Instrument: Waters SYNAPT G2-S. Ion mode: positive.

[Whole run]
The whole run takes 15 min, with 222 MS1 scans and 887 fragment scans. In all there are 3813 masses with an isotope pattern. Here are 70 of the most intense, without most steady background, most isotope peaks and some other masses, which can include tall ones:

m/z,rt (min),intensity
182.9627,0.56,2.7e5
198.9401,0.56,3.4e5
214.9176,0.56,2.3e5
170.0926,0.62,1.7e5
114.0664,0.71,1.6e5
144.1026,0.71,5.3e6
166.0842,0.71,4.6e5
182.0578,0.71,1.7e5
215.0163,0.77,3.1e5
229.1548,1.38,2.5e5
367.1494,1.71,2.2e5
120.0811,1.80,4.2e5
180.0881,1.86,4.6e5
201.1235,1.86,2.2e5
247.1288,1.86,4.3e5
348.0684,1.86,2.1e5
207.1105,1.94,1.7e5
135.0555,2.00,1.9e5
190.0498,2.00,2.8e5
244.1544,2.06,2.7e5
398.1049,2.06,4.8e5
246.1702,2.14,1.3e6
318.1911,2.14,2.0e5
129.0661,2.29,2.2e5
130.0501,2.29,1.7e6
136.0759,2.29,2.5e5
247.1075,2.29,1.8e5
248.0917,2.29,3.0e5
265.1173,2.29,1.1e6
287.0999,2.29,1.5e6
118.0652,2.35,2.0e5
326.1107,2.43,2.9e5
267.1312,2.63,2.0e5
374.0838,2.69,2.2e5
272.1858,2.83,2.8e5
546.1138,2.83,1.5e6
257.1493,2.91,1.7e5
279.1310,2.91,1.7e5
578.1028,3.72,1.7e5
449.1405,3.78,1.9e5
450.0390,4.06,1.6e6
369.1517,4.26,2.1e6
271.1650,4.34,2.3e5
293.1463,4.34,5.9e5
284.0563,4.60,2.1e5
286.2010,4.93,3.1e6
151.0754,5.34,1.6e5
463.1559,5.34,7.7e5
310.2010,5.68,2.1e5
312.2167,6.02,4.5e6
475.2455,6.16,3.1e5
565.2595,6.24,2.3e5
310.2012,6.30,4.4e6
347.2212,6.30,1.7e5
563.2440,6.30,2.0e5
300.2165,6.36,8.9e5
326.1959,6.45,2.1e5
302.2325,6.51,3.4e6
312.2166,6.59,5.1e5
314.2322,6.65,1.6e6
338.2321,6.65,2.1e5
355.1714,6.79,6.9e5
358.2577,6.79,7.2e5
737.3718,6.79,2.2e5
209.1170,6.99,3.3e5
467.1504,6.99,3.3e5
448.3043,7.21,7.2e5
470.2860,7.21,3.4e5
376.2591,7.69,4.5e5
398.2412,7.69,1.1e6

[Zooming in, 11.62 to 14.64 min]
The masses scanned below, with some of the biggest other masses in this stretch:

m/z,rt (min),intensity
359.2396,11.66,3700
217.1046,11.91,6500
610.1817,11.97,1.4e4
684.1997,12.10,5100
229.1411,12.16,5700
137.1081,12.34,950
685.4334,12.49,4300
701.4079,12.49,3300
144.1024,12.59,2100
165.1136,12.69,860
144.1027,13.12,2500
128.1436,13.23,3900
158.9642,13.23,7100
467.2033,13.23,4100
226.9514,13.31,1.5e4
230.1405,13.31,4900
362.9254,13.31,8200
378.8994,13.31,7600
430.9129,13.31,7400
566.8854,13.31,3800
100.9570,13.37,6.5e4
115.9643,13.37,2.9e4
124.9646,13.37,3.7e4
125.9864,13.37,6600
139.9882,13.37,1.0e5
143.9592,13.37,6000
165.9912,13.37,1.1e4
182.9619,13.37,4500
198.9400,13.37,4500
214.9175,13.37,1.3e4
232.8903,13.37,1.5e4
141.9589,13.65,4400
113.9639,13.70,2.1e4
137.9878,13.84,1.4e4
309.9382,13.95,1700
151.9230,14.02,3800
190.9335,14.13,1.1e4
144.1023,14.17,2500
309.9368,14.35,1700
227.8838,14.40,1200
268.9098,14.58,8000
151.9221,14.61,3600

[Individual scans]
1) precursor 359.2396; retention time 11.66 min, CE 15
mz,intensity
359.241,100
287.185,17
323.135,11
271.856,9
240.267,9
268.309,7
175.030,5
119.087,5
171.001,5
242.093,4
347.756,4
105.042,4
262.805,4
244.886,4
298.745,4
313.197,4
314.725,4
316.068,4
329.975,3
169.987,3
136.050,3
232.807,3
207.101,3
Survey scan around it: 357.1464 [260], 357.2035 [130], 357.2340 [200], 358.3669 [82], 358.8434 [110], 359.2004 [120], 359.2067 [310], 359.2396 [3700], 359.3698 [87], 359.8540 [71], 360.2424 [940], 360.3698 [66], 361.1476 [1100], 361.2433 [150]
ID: Precursor loses C2H6O to 313.197. Fragments with one fitting formula: 119.087 C9H11+.

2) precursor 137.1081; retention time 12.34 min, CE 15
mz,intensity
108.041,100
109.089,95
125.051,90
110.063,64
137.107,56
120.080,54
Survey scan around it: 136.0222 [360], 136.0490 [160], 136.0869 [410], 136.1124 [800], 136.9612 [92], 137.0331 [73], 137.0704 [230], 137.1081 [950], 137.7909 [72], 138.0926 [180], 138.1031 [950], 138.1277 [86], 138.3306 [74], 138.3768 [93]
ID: The ion is C8H13N2+. A better scan would help confirm this. The spectrum may be mixed.

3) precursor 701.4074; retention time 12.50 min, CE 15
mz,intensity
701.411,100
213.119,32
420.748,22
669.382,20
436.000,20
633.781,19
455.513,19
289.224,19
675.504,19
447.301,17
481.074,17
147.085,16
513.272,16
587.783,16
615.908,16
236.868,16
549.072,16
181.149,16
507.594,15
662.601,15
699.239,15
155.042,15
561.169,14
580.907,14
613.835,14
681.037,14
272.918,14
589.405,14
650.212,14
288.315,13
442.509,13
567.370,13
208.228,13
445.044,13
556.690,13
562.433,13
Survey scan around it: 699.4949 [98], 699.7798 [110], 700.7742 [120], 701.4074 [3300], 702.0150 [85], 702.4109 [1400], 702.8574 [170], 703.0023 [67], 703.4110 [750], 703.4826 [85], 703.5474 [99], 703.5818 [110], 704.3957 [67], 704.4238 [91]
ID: Precursor loses CH4O to 669.382. Ion formula probably C42H63KO4P+. Another ion of the same compound would help confirm this. Much of the strong signal is not assigned to this ion.

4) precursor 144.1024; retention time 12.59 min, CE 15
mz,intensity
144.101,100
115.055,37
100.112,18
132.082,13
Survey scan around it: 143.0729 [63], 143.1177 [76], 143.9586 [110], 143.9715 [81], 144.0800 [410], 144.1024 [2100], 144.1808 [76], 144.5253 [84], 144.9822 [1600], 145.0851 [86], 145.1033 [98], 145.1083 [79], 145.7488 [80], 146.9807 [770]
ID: Precursor loses CO2 to 100.112. Ion formula probably C7H14NO2+. A better scan would help confirm this.

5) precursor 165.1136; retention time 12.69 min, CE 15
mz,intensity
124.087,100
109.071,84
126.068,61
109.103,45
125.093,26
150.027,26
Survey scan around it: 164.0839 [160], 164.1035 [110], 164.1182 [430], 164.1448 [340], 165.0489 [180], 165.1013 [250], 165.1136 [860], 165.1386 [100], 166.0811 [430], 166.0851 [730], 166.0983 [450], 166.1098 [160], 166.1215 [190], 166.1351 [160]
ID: Ion formula probably C8H13N4+. A better scan would help confirm this. Much of the strong signal is not assigned to this ion. The spectrum may be mixed.

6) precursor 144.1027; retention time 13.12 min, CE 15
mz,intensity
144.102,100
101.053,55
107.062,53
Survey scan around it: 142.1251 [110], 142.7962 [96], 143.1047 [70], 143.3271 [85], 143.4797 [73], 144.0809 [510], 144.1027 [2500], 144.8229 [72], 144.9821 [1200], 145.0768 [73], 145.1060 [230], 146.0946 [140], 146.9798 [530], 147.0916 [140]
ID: Ion formula probably C7H14NO2+. A better scan would help confirm this.

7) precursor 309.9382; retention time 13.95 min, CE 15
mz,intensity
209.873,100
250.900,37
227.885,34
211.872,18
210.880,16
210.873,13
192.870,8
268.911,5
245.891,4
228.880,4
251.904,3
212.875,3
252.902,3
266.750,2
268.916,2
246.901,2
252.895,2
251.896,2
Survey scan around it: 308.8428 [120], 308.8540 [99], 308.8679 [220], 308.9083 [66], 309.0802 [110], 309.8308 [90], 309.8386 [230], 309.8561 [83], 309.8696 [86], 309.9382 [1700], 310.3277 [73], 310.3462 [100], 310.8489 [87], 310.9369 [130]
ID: Likely inorganic or metal-containing ion. (p = 0.80)

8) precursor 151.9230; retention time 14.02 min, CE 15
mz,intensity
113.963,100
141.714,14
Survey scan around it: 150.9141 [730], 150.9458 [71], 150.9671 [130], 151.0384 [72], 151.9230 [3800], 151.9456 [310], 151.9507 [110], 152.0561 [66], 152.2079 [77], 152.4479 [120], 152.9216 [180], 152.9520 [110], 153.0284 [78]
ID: Likely inorganic or metal-containing ion. A better scan would help confirm this. (p = 0.78)

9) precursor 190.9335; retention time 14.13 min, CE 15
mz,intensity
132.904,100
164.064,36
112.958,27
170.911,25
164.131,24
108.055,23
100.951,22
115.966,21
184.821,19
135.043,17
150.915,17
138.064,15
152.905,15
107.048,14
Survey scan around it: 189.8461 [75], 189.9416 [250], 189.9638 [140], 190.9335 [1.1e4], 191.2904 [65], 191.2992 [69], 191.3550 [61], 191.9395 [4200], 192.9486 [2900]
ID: Likely inorganic or metal-containing ion. A better scan would help confirm this. (p = 0.78)

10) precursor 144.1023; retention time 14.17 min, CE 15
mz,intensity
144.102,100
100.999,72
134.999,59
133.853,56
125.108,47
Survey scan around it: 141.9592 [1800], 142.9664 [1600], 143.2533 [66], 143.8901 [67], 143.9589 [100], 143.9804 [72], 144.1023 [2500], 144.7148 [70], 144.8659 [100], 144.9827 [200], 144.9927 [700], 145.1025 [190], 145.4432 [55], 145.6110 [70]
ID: Ion formula probably C7H14NO2+. Much of the strong signal is not assigned to this ion.

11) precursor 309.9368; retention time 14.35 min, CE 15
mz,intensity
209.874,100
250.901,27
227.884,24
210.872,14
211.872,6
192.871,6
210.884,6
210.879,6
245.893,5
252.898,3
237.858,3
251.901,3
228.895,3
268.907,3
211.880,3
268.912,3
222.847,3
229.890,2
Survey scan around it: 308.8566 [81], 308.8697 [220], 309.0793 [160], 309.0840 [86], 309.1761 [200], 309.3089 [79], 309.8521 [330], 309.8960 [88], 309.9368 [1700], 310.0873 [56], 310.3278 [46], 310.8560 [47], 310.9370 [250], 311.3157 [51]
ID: Likely inorganic or metal-containing ion. (p = 0.80)

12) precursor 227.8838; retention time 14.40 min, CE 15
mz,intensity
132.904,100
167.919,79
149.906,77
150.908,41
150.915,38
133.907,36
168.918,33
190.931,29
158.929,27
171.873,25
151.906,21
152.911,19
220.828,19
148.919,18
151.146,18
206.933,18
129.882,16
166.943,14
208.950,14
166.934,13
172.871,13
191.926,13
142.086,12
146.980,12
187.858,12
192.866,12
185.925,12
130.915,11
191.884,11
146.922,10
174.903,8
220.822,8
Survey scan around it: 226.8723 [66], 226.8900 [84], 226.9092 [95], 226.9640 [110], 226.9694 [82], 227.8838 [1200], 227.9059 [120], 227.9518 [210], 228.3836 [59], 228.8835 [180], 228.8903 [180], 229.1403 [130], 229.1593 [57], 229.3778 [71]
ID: Likely inorganic or metal-containing ion. A better scan would help confirm this. (p = 0.78)

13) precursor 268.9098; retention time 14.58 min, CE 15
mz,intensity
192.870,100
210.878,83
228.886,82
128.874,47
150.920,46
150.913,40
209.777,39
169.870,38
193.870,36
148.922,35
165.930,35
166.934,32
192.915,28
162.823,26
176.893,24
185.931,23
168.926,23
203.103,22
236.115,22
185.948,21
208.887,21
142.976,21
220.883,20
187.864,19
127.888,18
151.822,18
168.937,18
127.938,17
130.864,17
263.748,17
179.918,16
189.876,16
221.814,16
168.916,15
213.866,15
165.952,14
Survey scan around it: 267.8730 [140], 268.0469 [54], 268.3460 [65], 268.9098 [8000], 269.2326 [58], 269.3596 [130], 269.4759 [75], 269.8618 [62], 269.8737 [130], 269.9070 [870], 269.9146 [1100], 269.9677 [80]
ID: No confident match or formula.

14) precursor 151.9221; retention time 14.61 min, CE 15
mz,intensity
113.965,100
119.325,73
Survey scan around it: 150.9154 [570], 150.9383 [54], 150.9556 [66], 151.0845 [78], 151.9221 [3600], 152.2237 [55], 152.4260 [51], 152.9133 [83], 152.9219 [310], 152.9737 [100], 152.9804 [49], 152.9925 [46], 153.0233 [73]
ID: Likely inorganic or metal-containing ion. A better scan would help confirm this. (p = 0.77)

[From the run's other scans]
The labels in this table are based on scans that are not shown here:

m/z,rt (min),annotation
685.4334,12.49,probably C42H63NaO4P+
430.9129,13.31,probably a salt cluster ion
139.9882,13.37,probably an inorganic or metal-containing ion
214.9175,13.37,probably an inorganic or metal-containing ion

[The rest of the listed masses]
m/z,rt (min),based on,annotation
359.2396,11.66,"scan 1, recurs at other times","unlabelled (perhaps background, or a peak's tail)"
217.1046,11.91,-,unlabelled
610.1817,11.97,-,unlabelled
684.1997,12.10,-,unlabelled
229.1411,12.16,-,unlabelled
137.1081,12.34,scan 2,probably C8H13N2+ (the spectrum may be mixed)
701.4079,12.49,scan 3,tentatively C42H63KO4P+ (the spectrum may be mixed)
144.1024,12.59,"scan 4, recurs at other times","tentatively C7H14NO2+ (perhaps background, or a peak's tail)"
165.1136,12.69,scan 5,tentatively C8H13N4+ (the spectrum may be mixed)
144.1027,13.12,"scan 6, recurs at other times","tentatively C7H14NO2+ (perhaps background, or a peak's tail)"
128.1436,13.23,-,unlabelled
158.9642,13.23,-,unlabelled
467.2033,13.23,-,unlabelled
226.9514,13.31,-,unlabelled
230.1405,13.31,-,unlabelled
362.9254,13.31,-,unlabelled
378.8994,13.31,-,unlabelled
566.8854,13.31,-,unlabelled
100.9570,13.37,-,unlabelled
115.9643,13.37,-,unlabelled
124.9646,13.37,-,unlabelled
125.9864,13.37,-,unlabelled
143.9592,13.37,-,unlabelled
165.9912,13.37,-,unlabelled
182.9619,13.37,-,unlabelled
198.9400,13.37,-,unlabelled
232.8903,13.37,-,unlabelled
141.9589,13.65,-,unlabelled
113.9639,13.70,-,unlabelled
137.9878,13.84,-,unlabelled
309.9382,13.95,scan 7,probably an inorganic or metal-containing ion
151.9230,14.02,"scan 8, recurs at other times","probably an inorganic or metal-containing ion (perhaps background, or a peak's tail)"
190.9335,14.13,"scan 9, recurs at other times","probably an inorganic or metal-containing ion (perhaps background, or a peak's tail)"
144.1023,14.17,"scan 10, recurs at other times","tentatively C7H14NO2+ (the spectrum may be mixed) (perhaps background, or a peak's tail)"
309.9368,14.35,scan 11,probably an inorganic or metal-containing ion
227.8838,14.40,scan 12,probably an inorganic or metal-containing ion
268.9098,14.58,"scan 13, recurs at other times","unlabelled (perhaps background, or a peak's tail)"
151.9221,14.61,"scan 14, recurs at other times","probably an inorganic or metal-containing ion (perhaps background, or a peak's tail)"